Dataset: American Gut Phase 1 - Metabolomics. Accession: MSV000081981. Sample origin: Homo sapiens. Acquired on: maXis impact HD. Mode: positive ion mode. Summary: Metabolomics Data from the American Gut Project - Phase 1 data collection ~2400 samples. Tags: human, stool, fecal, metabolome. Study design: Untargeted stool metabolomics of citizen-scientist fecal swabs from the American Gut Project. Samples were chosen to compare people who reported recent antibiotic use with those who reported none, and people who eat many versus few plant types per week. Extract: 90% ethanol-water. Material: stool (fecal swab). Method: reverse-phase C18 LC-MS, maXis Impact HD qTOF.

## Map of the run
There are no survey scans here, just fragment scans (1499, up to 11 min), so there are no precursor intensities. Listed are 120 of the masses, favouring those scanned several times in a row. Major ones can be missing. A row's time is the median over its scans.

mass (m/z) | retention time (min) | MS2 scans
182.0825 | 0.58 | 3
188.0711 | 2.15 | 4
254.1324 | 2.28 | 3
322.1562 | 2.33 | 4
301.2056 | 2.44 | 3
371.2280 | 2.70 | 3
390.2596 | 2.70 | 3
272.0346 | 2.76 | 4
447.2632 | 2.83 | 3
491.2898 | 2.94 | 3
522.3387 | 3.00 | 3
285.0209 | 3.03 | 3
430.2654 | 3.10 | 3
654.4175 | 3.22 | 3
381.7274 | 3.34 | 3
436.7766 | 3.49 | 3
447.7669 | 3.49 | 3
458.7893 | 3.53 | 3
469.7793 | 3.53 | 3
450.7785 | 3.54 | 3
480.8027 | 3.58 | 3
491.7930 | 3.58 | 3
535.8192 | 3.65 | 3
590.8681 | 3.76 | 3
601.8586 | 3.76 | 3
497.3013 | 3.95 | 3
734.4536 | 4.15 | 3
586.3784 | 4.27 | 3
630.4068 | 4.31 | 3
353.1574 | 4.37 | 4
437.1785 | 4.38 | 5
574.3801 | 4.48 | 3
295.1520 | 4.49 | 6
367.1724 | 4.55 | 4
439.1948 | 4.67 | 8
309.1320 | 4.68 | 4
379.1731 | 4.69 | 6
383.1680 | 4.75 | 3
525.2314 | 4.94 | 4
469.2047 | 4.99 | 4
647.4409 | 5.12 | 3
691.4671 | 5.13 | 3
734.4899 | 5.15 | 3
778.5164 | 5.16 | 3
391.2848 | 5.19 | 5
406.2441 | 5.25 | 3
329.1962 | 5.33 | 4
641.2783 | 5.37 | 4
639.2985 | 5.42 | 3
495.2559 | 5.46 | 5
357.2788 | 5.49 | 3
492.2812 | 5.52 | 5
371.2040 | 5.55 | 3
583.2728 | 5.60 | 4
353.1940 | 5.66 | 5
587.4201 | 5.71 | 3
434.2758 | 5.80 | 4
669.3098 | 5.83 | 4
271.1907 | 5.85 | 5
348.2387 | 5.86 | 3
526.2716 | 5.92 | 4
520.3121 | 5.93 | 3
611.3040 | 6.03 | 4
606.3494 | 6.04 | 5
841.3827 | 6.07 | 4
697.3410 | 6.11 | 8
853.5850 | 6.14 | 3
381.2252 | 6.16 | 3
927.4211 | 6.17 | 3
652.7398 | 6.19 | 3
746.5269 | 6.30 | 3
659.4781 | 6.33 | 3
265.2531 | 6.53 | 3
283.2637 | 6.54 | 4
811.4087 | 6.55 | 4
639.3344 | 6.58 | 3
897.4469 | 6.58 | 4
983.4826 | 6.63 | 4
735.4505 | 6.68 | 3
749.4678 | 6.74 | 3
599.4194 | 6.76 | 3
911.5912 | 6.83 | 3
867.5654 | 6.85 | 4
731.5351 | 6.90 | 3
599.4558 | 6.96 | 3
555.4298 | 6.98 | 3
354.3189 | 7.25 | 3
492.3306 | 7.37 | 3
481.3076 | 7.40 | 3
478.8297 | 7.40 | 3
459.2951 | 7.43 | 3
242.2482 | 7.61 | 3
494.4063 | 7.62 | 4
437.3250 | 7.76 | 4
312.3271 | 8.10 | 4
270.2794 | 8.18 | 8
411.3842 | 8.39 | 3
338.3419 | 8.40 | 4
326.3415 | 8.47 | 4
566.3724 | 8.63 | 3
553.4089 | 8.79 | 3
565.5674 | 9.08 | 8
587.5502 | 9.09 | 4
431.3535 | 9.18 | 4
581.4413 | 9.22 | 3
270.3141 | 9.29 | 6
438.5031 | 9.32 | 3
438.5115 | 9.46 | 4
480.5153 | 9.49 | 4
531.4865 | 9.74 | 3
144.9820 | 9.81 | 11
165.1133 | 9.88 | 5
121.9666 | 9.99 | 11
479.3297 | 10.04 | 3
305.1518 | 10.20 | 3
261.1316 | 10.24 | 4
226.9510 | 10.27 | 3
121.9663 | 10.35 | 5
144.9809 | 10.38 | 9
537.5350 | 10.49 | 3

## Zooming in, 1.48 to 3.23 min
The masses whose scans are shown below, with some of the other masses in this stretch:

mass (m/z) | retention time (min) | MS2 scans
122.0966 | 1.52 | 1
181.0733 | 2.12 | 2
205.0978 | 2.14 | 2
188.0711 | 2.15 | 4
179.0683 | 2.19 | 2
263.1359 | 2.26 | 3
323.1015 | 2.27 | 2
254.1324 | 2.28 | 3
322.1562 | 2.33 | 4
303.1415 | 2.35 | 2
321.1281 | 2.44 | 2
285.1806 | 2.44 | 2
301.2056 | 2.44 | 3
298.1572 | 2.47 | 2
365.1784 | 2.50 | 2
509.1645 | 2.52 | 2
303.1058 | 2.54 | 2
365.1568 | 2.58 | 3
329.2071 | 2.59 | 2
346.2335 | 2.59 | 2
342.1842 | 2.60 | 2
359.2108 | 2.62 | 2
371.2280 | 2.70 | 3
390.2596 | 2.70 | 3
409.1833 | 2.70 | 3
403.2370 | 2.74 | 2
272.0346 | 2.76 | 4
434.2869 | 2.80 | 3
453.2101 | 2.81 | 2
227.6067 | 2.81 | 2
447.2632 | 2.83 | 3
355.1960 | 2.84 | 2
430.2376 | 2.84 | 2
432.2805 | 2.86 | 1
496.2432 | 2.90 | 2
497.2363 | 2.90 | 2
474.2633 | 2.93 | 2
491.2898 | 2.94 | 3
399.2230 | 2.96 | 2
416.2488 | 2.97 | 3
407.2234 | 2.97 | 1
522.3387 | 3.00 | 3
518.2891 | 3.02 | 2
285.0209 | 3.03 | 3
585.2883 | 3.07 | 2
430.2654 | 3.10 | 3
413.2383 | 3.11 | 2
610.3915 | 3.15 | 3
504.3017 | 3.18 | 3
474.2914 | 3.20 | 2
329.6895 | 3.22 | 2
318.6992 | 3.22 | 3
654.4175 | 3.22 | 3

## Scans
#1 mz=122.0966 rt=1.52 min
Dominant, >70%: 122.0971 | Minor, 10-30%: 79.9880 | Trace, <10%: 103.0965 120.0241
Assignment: Composition C8H12N+; not identified further.

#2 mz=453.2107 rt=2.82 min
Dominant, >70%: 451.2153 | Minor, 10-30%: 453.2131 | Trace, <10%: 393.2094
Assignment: Tentative composition C18H38KO10+. This ion alone may not settle the call. Some main peaks are unassigned, so the spectrum may be mixed.

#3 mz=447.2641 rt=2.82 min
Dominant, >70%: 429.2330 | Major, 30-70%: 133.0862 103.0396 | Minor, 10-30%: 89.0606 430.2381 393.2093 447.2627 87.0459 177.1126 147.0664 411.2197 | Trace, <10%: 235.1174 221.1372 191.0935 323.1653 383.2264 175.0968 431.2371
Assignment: Low-mass fragments fit 103.0396 C4H7O3+.

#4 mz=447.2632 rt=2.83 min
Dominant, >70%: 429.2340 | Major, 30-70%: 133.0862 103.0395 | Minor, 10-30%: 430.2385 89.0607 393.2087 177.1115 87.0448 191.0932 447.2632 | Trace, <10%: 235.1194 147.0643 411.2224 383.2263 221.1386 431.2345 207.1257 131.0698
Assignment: Low-mass fragments fit 103.0395 C4H7O3+, 87.0448 C4H7O2+.

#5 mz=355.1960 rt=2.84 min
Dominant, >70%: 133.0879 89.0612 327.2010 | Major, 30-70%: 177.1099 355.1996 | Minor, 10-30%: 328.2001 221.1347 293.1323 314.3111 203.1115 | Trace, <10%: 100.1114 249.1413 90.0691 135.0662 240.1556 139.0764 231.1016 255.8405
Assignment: Tentative composition C15H31O9+. A better scan would help confirm this.

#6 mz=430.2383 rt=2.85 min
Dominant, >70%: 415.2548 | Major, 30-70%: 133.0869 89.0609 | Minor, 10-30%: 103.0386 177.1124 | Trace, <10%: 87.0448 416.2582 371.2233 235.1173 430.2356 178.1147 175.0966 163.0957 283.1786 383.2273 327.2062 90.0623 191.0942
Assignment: Low-mass fragments fit 103.0386 C4H7O3+, 87.0448 C4H7O2+.

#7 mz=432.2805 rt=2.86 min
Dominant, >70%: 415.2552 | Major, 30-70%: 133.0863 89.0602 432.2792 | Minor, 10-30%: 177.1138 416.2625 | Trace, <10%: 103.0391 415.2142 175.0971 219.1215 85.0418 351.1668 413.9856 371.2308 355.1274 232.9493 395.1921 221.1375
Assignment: [M+NH4]+ of C18H38O10, probably Nonaethylene glycol, OCCOCCOCCOCCOCCOCCOCCOCCOCCO. Class: Organooxygen compounds.
Fragment ions: 432.2792 precursor | 415.2552 C18H39O10+ | 219.1215 C10H19O5+ | 177.1138 C11H15NO+• | 175.0971 C8H15O4+ | 103.0391 C4H7O3+ | 89.0602 C4H9O2+
Chance of each structure for C18H38O10 [M+NH4]+: Nonaethylene glycol, OCCOCCOCCOCCOCCOCCOCCOCCOCCO 0.82 | something else 0.18

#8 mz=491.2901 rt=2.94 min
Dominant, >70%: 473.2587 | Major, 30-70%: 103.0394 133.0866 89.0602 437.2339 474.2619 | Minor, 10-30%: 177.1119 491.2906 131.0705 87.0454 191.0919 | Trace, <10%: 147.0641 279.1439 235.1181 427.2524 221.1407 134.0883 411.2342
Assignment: Low-mass fragments fit 131.0705 C6H11O3+, 103.0394 C4H7O3+, 89.0602 C4H9O2+.

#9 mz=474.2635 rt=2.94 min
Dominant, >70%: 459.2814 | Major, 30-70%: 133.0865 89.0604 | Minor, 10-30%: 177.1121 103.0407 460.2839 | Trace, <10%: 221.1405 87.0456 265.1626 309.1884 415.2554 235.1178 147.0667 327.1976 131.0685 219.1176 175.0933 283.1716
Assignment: Low-mass fragments fit 89.0604 C4H9O2+.

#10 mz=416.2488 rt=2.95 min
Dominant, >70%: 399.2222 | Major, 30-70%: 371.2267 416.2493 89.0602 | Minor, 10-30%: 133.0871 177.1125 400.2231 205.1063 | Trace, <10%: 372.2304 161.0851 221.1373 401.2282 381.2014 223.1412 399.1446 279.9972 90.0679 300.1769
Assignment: C17H38NO10+; most likely C17H34O10 as [M+NH4]+. No structure assigned.
Fragment ions: 416.2493 precursor | 399.2222 C17H35O10+ | 371.2267 C16H35O9+ | 221.1373 C10H21O5+ | 205.1063 C9H17O5+ | 177.1125 C8H17O4+ | 89.0602 C4H9O2+
Chance of each structure for C17H34O10 [M+NH4]+: O=COCCOCCOCCOCCOCCOCCOCCOCCO (in silico) 0.19 | something else 0.81

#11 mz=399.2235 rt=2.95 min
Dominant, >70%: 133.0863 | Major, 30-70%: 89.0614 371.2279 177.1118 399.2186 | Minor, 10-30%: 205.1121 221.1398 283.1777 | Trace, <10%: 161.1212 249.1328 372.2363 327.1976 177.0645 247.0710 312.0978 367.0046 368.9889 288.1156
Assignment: Comes out with scan 10, and together they fit one molecule, C17H34O10, as [M+NH4]+ there and [M+H]+ here. So this ion is probably C17H35O10+.
Fragment ions: 399.2186 precursor | 371.2279 C16H35O9+ | 249.1328 C11H21O6+ | 177.1118 C8H17O4+
Chance of each structure for C17H34O10 [M+H]+: O=C(O)CCOCCOCCOCCOCCOCCOCCOCCO 0.44 | COC(=O)COCCOCCOCCOCCOCCOCCOCCO 0.06 | something else 0.50

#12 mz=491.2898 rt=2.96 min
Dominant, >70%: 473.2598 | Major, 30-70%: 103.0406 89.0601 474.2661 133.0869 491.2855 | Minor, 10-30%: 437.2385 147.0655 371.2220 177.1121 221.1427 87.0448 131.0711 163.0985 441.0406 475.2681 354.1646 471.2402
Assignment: Low-mass fragments fit 89.0601 C4H9O2+, 87.0448 C4H7O2+.

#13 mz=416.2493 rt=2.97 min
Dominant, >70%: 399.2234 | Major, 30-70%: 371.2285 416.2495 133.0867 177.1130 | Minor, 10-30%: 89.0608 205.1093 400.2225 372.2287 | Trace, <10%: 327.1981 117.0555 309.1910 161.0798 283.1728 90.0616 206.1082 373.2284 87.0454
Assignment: Tentative composition C17H38NO10+. This ion alone may not settle the call.
Fragment ions: 416.2495 precursor | 399.2234 C17H35O10+ | 371.2285 C16H35O9+ | 309.1910 C14H29O7+ | 205.1093 C12H15NO2+• | 161.0798 C7H13O4+

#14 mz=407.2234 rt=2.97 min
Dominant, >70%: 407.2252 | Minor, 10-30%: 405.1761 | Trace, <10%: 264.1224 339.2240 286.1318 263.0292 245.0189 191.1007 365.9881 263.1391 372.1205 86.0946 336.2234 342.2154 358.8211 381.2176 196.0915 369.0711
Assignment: No annotation.

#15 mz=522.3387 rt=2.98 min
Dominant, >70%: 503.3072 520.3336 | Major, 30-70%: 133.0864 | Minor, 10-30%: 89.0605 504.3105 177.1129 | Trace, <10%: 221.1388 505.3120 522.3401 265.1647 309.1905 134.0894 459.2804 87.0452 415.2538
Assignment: Low-mass fragments fit 89.0605 C4H9O2+.

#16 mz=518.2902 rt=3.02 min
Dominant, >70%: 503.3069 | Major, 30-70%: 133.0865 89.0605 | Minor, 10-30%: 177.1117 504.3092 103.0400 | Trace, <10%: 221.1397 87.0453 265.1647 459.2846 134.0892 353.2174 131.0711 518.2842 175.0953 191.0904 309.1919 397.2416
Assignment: Low-mass fragments fit 89.0605 C4H9O2+.

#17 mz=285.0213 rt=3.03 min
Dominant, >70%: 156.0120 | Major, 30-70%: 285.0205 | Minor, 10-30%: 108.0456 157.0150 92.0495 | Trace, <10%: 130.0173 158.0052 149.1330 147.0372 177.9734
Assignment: [M+H]+ of C10H9ClN4O2S, probably Sulfachloropyridazine, Nc1ccc(S(=O)(=O)Nc2ccc(Cl)nn2)cc1. Class: Benzene and substituted derivatives.
Fragment ions: 285.0205 precursor | 156.0120 C6H6NO2S+ | 130.0173 C4H5ClN3+ | 92.0495 C6H6N+
Chance of each structure for C10H9ClN4O2S [M+H]+: Sulfachloropyridazine, Nc1ccc(S(=O)(=O)Nc2ccc(Cl)nn2)cc1 0.89 | Sulfaclozine, Nc1ccc(S(=O)(=O)Nc2cncc(Cl)n2)cc1 0.04 | something else 0.07

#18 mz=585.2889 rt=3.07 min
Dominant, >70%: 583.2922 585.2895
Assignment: Tentative composition C24H50KO13+. This ion alone may not settle the call.

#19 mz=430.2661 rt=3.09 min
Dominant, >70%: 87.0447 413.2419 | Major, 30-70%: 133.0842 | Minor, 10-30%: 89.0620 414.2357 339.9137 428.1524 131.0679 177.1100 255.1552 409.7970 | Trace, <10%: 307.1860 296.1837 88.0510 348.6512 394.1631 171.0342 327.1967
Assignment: Tentative composition C18H40NO10+. This ion alone may not settle the call.

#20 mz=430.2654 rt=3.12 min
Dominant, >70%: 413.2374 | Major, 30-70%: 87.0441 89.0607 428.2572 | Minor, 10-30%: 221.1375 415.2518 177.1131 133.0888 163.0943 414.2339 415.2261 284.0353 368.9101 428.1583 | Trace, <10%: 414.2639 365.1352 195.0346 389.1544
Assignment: Losses from the precursor: NH3 to 413.2374. Low-mass fragments fit 87.0441 C4H7O2+.

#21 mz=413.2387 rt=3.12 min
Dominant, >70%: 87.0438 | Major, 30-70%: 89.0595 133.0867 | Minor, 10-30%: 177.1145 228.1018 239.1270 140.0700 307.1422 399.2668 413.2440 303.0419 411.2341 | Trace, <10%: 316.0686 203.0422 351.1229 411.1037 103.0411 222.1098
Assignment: C18H37O10+; most likely C18H36O10 as [M+H]+. No structure assigned. A better scan would help confirm this.
Fragment ions: 89.0595 C4H9O2+ | 87.0438 C4H7O2+

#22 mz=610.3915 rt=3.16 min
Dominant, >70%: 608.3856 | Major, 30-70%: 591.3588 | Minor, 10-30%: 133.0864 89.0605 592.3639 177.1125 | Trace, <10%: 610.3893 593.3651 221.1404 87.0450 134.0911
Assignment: Low-mass fragments fit 89.0605 C4H9O2+.

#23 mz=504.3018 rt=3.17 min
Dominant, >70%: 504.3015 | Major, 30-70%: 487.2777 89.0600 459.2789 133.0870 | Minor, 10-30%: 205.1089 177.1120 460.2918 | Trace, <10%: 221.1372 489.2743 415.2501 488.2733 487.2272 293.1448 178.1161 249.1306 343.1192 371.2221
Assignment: Composition C21H46NO12+; not identified further. This ion alone may not settle the call.

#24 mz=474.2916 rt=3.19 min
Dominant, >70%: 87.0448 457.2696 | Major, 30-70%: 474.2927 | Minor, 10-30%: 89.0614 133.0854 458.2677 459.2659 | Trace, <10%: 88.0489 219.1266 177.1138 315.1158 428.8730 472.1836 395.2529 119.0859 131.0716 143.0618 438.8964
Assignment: Tentative composition C20H44NO11+. This ion alone may not settle the call.
Fragment ions: 474.2927 precursor | 119.0859 C9H11+ | 87.0448 C4H7O2+

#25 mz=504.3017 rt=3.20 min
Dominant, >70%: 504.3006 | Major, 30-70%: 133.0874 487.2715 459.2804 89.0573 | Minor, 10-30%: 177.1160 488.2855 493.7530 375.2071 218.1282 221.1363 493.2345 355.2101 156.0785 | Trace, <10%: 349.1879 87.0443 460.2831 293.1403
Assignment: Losses from the precursor: CH3NO to 459.2804. Low-mass fragments fit 87.0443 C4H7O2+.

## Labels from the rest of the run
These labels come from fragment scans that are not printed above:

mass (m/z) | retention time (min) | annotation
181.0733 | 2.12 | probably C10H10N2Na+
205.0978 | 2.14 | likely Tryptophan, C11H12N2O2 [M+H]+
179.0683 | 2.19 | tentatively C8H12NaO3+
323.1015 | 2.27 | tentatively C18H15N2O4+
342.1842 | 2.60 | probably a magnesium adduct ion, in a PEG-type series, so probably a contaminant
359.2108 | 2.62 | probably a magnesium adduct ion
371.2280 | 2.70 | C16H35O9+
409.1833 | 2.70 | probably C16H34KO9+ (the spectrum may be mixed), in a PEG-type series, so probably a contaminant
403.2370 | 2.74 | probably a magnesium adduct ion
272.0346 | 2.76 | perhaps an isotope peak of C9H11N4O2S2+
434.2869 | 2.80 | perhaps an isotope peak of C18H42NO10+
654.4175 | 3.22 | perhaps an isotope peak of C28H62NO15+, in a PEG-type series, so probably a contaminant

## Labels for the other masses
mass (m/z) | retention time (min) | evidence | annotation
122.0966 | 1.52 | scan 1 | probably C8H12N+
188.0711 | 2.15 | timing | probably [M+H-NH3]+ of the molecule that gives 205.0978 (likely Tryptophan)
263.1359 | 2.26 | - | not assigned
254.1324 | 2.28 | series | likely a PEG-type polymer or detergent, one of a series with steps of C2H4O
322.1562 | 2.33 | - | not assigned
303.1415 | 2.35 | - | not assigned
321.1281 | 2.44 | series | likely a PEG-type polymer or detergent, one of a series with steps of C2H4O
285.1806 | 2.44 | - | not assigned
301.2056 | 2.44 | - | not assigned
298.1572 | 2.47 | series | likely a PEG-type polymer or detergent, one of a series with steps of C2H4O
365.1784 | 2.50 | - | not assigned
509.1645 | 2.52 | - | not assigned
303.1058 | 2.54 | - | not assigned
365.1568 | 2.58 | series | likely a PEG-type polymer or detergent, one of a series with steps of C2H4O
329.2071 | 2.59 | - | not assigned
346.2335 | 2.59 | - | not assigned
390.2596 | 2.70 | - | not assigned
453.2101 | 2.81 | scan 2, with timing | probably [M+K]+ of the molecule that gives 432.2805 (likely Nonaethylene glycol), usually a lab contaminant
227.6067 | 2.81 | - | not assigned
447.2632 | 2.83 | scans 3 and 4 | not assigned
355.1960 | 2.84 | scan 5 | tentatively C15H31O9+
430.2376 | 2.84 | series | likely a PEG-type polymer or detergent, one of a series with steps of C2H4O
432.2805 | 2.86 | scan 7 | likely Nonaethylene glycol, C18H38O10 [M+NH4]+, usually a lab contaminant
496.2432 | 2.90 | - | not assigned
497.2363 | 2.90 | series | likely a PEG-type polymer or detergent, one of a series with steps of C2H4O
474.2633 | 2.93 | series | likely a PEG-type polymer or detergent, one of a series with steps of C2H4O
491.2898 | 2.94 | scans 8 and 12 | not assigned
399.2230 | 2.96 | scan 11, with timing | probably [M+H]+ of the molecule that gives 416.2488 (C17H34O10), in a PEG-type series, so probably a contaminant
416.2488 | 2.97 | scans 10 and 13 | probably C17H34O10 [M+NH4]+, in a PEG-type series, so probably a contaminant
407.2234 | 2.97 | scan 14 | not assigned
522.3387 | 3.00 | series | likely a PEG-type polymer or detergent, one of a series with steps of C2H4O
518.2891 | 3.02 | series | likely a PEG-type polymer or detergent, one of a series with steps of C2H4O
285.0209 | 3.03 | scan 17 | likely Sulfachloropyridazine, C10H9ClN4O2S [M+H]+, often an added standard
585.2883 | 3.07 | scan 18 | tentatively C24H50KO13+
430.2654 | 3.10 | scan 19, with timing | probably [M+NH4]+ of the molecule that gives 413.2383 (C18H36O10)
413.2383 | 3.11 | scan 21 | probably C18H36O10 [M+H]+
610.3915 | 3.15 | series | likely a PEG-type polymer or detergent, one of a series with steps of C2H4O
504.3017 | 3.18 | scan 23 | probably C21H46NO12+, in a PEG-type series, so probably a contaminant
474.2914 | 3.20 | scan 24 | tentatively C20H44NO11+
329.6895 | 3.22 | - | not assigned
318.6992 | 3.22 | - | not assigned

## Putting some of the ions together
- At 2.14 min, 2 masses probably come from one molecule, likely Tryptophan (C11H12N2O2): 205.0978 [M+H]+ and 188.0711 [M+H-NH3]+.
- At 2.86 min, 2 masses probably come from one molecule, likely Nonaethylene glycol (C18H38O10), usually a lab contaminant: 432.2805 [M+NH4]+ and 453.2101 [M+K]+.
- At 2.97 min, 2 masses probably come from one molecule, C17H34O10, in a PEG-type series, so probably a contaminant: 416.2488 [M+NH4]+ and 399.2230 [M+H]+.
- At 3.11 min, 2 masses probably come from one molecule, C18H36O10: 413.2383 [M+H]+ and 430.2654 [M+NH4]+.